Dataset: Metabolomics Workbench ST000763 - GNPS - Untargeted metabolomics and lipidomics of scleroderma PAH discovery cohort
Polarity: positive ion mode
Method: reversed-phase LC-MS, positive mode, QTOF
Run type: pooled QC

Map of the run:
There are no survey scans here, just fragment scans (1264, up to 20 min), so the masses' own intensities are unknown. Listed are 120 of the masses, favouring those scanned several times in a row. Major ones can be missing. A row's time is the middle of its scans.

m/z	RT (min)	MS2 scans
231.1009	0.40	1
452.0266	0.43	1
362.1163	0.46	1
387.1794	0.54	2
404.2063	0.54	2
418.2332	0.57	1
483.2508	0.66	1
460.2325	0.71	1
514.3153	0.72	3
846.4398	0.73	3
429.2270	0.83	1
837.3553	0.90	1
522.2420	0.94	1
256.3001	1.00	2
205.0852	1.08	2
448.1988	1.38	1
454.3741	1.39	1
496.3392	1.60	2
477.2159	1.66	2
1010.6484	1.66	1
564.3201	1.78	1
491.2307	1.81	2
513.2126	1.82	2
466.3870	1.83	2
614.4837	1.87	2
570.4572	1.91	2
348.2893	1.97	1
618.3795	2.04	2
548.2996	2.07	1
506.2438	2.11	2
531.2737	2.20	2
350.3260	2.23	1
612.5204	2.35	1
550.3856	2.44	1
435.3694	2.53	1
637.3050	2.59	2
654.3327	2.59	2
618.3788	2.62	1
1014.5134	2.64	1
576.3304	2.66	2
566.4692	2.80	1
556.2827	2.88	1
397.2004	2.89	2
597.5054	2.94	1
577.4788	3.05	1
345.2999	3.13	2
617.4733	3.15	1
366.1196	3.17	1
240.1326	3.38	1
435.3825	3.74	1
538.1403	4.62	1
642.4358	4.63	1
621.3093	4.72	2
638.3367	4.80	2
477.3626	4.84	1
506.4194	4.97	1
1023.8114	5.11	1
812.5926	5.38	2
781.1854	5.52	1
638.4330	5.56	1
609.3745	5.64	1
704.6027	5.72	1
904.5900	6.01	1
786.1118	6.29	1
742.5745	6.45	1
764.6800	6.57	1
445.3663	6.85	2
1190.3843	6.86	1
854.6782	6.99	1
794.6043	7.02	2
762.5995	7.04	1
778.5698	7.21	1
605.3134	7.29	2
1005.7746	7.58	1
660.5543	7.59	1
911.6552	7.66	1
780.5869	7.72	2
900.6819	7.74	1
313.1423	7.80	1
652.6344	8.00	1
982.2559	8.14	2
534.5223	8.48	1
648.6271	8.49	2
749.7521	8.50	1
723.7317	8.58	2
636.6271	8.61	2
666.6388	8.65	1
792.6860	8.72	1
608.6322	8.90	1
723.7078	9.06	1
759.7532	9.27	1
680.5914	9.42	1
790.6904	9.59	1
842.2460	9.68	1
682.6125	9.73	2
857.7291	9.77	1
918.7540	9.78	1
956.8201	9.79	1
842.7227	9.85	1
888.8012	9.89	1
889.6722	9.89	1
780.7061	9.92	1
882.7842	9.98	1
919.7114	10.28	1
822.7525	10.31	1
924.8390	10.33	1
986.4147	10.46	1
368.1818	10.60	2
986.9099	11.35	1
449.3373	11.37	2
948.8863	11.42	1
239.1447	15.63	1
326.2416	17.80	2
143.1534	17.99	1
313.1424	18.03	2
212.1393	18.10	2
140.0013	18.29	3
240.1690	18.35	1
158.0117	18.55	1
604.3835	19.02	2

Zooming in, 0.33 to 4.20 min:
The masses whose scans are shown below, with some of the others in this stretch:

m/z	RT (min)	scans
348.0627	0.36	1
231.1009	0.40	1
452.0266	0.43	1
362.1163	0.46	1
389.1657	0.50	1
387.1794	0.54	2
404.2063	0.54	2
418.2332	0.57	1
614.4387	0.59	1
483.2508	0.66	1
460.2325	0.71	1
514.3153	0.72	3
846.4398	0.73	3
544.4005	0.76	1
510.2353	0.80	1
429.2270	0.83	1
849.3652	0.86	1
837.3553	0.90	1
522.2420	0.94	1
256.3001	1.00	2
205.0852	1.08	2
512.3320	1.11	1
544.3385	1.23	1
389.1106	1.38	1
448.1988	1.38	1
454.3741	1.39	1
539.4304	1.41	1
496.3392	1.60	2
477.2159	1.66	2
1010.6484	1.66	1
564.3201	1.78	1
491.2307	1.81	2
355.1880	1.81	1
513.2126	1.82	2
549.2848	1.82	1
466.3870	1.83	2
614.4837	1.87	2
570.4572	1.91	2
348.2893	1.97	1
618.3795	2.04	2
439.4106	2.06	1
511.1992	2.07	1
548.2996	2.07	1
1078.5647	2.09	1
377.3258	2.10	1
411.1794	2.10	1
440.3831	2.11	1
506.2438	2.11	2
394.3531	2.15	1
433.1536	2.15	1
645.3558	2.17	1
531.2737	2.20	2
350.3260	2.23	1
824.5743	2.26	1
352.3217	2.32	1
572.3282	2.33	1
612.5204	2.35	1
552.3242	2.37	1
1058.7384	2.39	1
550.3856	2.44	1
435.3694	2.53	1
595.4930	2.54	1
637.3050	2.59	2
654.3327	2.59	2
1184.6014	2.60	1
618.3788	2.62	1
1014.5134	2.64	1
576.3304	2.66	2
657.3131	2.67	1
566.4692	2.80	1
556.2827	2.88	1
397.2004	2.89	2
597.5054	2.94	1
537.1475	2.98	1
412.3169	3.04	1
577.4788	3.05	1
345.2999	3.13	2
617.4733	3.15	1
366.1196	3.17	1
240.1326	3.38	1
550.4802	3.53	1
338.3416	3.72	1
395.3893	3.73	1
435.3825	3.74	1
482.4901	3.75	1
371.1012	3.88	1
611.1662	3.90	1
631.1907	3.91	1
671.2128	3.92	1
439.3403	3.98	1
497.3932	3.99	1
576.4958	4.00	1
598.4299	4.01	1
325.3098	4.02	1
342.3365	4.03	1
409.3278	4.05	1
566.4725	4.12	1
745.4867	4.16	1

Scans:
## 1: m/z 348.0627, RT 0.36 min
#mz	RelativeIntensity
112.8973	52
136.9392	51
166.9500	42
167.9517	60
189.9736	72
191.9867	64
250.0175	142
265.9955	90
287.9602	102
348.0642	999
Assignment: Ion formula probably C18H15KNO4+. This ion alone may not settle the call.

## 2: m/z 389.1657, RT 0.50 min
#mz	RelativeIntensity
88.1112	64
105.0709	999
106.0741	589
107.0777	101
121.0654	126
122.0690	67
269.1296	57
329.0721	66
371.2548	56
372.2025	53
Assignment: Low-mass fragments fit 121.0654 C8H9O+, 88.1112 C5H14N+.

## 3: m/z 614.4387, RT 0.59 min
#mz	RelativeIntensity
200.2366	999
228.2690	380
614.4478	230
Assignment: Tentative formulas, best first: C37H60NO6+ 0.18.

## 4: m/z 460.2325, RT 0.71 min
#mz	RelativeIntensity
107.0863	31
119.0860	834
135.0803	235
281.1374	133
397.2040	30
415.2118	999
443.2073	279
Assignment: C25H34NO7+; most likely C25H30O7 as [M+NH4]+. No structure assigned. (p = 0.94).
Peaks: 443.2073 C25H31O7+ (NH3 lost); 415.2118 C24H31O6+ (CH3NO lost); 281.1374 C15H21O5+ (C10H13NO2 lost); 135.0803 C9H11O+; 119.0860 C9H11+

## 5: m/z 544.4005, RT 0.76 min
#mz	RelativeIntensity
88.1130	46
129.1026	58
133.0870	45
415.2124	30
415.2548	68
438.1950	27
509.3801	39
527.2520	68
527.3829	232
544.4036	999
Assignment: Low-mass fragments fit 129.1026 C6H13N2O+, 88.1130 C5H14N+.

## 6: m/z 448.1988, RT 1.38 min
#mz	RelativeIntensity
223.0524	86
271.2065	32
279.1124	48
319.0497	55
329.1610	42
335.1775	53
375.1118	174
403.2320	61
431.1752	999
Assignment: Tentative formulas, best first: C23H31ClN3O4+ 0.22.

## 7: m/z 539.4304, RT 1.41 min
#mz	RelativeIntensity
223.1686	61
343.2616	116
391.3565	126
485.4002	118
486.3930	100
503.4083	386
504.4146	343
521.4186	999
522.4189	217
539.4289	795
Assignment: C32H59O6+; most likely C32H58O6 as [M+H]+. No structure assigned. (p = 0.71).
Possible structures for C32H58O6 [M+H]+ (probability): 13,20-dioxodotriacontanedioic acid, O=C(O)CCCCCCCCCCCC(=O)CCCCCCC(=O)CCCCCCCCCCCC(=O)O, p=0.11; not listed, p=0.89
Peaks: 539.4289 precursor; 521.4186 C32H57O5+ (H2O lost); 504.4146 C32H56O4+•; 503.4083 C32H55O4+ (2 H2O lost); 485.4002 C32H53O3+ (3 H2O lost); 391.3565 C26H47O2+ (C6H12O4 lost); 223.1686 C14H23O2+

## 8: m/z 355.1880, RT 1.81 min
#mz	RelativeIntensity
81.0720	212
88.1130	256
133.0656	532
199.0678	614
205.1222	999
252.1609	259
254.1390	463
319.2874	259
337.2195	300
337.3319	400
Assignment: Ion formula probably C20H28NaO4+.

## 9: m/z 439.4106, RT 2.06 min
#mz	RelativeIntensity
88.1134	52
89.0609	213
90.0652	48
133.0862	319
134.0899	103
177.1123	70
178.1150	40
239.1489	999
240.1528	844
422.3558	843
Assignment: Ion formula probably C23H55N2O5+. This ion alone may not settle the call.

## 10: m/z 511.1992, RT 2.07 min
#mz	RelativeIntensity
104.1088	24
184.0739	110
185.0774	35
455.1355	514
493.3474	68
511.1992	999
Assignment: C23H38NaO7P2+; most likely C23H38O7P2 as [M+Na]+. No structure assigned. This ion alone may not settle the call. (p = 0.71).
Peaks: 511.1992 precursor; 455.1355 C19H30NaO7P2+ (C4H8 lost)

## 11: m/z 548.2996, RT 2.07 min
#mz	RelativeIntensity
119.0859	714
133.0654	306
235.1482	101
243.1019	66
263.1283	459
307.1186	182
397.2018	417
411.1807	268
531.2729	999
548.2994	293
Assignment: C33H42NO6+; most likely C33H38O6 as [M+NH4]+. No structure assigned. (p = 0.89).
Peaks: 548.2994 precursor; 531.2729 C33H39O6+ (NH3 lost); 411.1807 C24H27O6+ (C9H15N lost); 397.2018 C24H29O5+ (C9H13NO lost); 307.1186 C16H19O6+; 263.1283 C15H19O4+; 243.1019 C15H15O3+; 235.1482 C18H19+; 133.0654 C9H9O+; 119.0859 C9H11+

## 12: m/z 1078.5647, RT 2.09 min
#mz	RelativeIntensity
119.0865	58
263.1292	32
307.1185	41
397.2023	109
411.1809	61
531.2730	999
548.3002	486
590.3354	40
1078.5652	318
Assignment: Appears at about the same time as scan 11, and together they fit one molecule, C33H38O6, as [M+NH4]+ there and [2M+NH4]+ here. That would make the ion C66H80NO12+.

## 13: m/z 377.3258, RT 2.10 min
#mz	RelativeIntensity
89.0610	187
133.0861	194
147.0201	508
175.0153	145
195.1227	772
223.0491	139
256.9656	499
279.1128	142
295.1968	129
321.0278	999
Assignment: Ion formula probably C21H45O5+.

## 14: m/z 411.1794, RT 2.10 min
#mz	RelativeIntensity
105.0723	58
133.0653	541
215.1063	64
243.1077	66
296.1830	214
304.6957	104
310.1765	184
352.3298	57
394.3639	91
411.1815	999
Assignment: Ion formula probably C24H27O6+.

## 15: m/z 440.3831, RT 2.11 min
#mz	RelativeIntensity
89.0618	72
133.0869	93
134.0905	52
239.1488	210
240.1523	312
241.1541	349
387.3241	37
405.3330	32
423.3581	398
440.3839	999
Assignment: Mass differences fit NH3 to 423.3581. Low-mass fragments fit 133.0869 C6H13O3+. Commonly read as 133.0869 (polyethylene glycol unit), though other structures fit.

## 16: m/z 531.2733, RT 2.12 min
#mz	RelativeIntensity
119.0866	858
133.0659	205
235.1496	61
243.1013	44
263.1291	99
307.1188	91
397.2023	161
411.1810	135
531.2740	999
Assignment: Ion formula probably C33H39O6+. This ion alone may not settle the call. (p = 0.87).
Peaks: 531.2740 precursor; 411.1810 C24H27O6+ (C9H12 lost); 397.2023 C24H29O5+ (C9H10O lost); 307.1188 C16H19O6+; 263.1291 C15H19O4+; 243.1013 C15H15O3+; 235.1496 C18H19+; 119.0866 C9H11+

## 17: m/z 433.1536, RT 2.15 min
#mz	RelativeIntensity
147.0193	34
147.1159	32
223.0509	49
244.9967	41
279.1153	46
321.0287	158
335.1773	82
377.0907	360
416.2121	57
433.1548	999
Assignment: C24H27NaO4P+; most likely C24H27O4P as [M+Na]+. No structure assigned. This ion alone may not settle the call. (p = 0.72).
Peaks: 433.1548 precursor; 377.0907 C20H19NaO4P+ (C4H8 lost); 321.0287 C16H11NaO4P+ (C8H16 lost); 244.9967 C10H7NaO4P+ (C14H20 lost)

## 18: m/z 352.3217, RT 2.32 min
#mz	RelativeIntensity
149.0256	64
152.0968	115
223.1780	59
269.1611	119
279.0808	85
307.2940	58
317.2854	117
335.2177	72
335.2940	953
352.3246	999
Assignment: Mass differences fit H2O + NH3 to 317.2854. Tentative formulas, best first: C22H42NO2+ 0.74. The first would be C22H41NO2 as [M+H]+. If C22H42NO2+: fragments: 335.2940 C22H39O2+, 317.2854 C22H37O+.

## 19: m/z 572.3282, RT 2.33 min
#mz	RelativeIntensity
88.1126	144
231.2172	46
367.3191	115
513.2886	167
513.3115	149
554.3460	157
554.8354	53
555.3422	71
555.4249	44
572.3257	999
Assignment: Low-mass fragments fit 88.1126 C5H14N+.

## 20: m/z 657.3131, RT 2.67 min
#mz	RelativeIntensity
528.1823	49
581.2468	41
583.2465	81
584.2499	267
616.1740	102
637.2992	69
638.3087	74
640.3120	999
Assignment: Formula C35H38F2N8O3 ([M+H]+), rings plus double bonds: 20. No structure assigned.
Peaks: 640.3120 C35H38F2N8O2+•; 584.2499 C33H32F2N5O3+ (C2H7N3 lost); 581.2468 C33H31F2N6O2+ (C2H8N2O lost); 528.1823 C29H24F2N5O3+ (C6H15N3 lost)

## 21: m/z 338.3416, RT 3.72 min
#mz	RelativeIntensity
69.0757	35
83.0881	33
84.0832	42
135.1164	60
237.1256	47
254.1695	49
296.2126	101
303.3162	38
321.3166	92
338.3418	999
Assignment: Ion formula probably C22H44NO+.

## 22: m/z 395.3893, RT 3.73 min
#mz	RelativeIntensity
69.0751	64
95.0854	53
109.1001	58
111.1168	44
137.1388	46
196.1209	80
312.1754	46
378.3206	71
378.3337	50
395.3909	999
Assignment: Ion formula C26H51O2+; adduct and structure open. A better scan would help confirm this.

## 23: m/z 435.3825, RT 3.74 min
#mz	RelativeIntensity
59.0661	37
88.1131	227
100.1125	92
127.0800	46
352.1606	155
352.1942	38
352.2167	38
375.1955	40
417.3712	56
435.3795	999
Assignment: Mass differences fit H2O to 417.3712. Low-mass fragments fit 100.1125 C6H14N+.

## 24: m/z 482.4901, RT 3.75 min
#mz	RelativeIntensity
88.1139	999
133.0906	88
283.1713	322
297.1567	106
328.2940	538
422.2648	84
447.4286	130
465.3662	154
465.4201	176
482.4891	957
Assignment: No annotation.

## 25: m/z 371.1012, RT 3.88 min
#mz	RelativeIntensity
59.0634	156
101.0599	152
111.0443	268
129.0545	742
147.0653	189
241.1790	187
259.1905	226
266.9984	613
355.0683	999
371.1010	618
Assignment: Low-mass fragments fit 111.0443 C6H7O2+, 101.0599 C5H9O2+.

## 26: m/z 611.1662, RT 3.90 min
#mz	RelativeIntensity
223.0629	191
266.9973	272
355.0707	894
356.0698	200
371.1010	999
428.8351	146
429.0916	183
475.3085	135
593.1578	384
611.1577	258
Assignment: Likely siloxane background ion. A better scan would help confirm this. (p = 0.93)

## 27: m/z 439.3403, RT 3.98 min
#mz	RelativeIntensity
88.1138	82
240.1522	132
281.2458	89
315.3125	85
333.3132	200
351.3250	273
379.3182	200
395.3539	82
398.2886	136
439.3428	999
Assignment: Ion formula probably C26H47O5+. A better scan would help confirm this.

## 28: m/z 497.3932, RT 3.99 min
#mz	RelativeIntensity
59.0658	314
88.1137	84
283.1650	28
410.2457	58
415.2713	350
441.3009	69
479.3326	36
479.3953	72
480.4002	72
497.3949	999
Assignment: Ion formula C28H53N2O5+; adduct and structure open. This ion alone may not settle the call.

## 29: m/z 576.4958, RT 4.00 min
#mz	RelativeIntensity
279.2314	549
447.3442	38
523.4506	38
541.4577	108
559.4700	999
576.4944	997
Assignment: Mass differences fit NH3 to 559.4700, H2O + NH3 to 541.4577. Tentative formulas, best first: C34H67NNaO4+ 0.13.

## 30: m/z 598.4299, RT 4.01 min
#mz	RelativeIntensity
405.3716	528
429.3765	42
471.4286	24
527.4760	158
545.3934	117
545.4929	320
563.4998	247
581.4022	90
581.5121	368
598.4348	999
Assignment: Ion formula probably C33H60NO8+. A better scan would help confirm this.

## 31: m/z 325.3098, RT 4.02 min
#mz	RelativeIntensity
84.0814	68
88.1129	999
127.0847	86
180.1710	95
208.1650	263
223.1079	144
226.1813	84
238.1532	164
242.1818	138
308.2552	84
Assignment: Ion formula probably C21H41O2+. This ion alone may not settle the call.

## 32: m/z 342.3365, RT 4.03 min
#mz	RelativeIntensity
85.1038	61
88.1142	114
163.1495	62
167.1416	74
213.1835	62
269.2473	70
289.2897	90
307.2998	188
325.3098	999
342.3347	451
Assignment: Ion formula C21H44NO2+; adduct and structure open. A better scan would help confirm this. (p = 0.95).
Peaks: 342.3347 precursor; 325.3098 C21H41O2+ (NH3 lost); 307.2998 C21H39O+ (H2O + NH3 lost); 289.2897 C21H37+ (2 H2O + NH3 lost); 269.2473 C17H33O2+ (C4H11N lost)

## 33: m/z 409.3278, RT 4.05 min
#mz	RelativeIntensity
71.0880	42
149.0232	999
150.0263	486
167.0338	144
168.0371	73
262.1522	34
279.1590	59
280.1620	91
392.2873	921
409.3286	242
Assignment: Ion formula C23H46NaO4+; adduct and structure open. This ion alone may not settle the call.

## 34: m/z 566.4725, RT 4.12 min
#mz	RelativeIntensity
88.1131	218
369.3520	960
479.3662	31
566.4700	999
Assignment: Tentative formulas, best first: C41H60N+ 0.32.

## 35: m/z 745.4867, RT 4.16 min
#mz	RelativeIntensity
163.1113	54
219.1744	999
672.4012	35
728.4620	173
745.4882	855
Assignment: Tentatively CC(C)(C)c1cc(Cn2c(=O)n(Cc3cc(C(C)(C)C)c(O)c(C(C)(C)C)c3)c(=O)n(Cc3cc(C(C)(C)C)c(O)c(C(C)(C)C)c3)c2=O)ccc1O (C44H61N3O6, [M+NH4]+). (p = 0.67).
Possible structures for C44H61N3O6 [M+NH4]+ (probability): CC(C)(C)c1cc(Cn2c(=O)n(Cc3cc(C(C)(C)C)c(O)c(C(C)(C)C)c3)c(=O)n(Cc3cc(C(C)(C)C)c(O)c(C(C)(C)C)c3)c2=O)ccc1O, p=0.67; not listed, p=0.33
Peaks: 745.4882 precursor; 728.4620 C44H62N3O6+ (NH3 lost); 219.1744 C15H23O+; 163.1113 C11H15O+

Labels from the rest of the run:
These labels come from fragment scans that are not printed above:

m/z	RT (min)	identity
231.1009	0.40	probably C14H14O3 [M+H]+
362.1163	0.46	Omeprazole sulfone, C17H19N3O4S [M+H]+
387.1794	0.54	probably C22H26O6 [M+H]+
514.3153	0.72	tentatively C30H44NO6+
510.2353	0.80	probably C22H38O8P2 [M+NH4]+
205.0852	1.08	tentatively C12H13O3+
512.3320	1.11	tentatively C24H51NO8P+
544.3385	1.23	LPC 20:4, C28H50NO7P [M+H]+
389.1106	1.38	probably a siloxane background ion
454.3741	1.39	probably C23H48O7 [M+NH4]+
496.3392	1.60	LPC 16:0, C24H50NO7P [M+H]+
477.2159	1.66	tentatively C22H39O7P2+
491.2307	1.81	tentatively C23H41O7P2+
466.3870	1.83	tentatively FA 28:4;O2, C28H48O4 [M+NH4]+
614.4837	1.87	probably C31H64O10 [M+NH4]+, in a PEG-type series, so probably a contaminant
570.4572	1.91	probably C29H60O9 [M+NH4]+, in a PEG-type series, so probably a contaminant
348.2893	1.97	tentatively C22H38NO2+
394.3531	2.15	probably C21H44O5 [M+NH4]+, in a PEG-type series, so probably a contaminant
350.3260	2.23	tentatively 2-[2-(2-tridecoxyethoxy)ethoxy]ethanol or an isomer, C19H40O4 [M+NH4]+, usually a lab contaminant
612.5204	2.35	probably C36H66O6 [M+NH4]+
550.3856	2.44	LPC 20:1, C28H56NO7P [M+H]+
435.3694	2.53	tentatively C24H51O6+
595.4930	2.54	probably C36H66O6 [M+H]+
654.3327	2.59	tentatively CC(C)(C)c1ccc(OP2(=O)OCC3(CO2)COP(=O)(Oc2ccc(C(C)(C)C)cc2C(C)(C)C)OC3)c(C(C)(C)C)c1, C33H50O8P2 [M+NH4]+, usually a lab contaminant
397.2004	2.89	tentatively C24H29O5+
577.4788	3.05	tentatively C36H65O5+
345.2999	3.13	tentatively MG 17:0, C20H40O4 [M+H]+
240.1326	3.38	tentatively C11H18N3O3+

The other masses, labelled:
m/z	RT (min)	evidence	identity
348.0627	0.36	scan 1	tentatively C18H15KNO4+
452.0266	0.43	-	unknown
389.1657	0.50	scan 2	unknown
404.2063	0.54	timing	probably [M+NH4]+ of the molecule that gives 387.1794 (C22H26O6)
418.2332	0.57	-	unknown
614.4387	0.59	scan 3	unknown
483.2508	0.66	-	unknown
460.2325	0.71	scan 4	probably C25H30O7 [M+NH4]+
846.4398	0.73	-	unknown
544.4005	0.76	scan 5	unknown
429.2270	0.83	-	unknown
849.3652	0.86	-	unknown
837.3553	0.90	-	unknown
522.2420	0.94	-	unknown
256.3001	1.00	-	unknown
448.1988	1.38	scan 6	unknown
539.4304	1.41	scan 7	probably C32H58O6 [M+H]+
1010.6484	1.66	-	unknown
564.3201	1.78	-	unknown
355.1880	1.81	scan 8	tentatively C20H28NaO4+
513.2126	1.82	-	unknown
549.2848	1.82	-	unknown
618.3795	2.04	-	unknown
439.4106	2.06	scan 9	tentatively C23H55N2O5+
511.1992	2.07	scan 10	probably C23H38O7P2 [M+Na]+
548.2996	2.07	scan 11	probably C33H38O6 [M+NH4]+
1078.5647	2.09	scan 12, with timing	probably [2M+NH4]+ of the molecule that gives 548.2996 (C33H38O6)
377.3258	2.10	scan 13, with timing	probably [M+H]+ of the molecule that gives 394.3531 (C21H44O5), in a PEG-type series, so probably a contaminant
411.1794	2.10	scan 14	tentatively C24H27O6+
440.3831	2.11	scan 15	unknown
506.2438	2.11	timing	probably [M+NH4]+ of the molecule that gives 511.1992 (C23H38O7P2)
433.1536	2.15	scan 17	probably C24H27O4P [M+Na]+
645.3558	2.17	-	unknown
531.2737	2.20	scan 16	tentatively C33H39O6+
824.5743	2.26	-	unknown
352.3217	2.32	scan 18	unknown
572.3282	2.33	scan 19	unknown
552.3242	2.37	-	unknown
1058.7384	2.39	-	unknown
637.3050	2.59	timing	probably [M+H]+ of the molecule that gives 654.3327 (C33H50O8P2), usually a lab contaminant
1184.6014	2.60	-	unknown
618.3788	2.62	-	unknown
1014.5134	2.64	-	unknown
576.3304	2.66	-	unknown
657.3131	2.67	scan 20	probably C35H38F2N8O3 [M+H]+
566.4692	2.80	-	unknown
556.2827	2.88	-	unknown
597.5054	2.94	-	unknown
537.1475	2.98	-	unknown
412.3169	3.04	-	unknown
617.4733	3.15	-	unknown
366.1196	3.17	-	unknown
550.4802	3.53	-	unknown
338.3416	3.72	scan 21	tentatively C22H44NO+
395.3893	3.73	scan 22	probably C26H51O2+
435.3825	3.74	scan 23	unknown
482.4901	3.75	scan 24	unknown
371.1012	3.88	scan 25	unknown
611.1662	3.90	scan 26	probably a siloxane background ion
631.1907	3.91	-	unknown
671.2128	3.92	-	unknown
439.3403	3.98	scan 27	tentatively C26H47O5+
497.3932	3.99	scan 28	probably C28H53N2O5+
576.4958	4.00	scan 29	unknown
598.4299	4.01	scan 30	tentatively C33H60NO8+
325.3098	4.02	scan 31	tentatively C21H41O2+
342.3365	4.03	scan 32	probably C21H44NO2+
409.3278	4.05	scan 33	probably C23H46NaO4+
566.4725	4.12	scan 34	unknown
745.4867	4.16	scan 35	tentatively CC(C)(C)c1cc(Cn2c(=O)n(Cc3cc(C(C)(C)C)c(O)c(C(C)(C)C)c3)c(=O)n(Cc3cc(C(C)(C)C)c(O)c(C(C)(C)C)c3)c2=O)ccc1O, C44H61N3O6 [M+NH4]+, usually a lab contaminant

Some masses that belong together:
- At 0.54 min, 2 masses probably come from one molecule, C22H26O6: 387.1794 [M+H]+ and 404.2063 [M+NH4]+.
- At 2.07 min, 2 masses probably come from one molecule, C23H38O7P2: 511.1992 [M+Na]+ and 506.2438 [M+NH4]+.
- At 2.07 min, 2 masses probably come from one molecule, C33H38O6: 548.2996 [M+NH4]+ and 1078.5647 [2M+NH4]+.
- At 2.15 min, 2 masses probably come from one molecule, C21H44O5, in a PEG-type series, so probably a contaminant: 394.3531 [M+NH4]+ and 377.3258 [M+H]+.
- At 2.59 min, 2 masses probably come from one molecule, tentatively CC(C)(C)c1ccc(OP2(=O)OCC3(CO2)COP(=O)(Oc2ccc(C(C)(C)C)cc2C(C)(C)C)OC3)c(C(C)(C)C)c1 (C33H50O8P2), usually a lab contaminant: 654.3327 [M+NH4]+ and 637.3050 [M+H]+.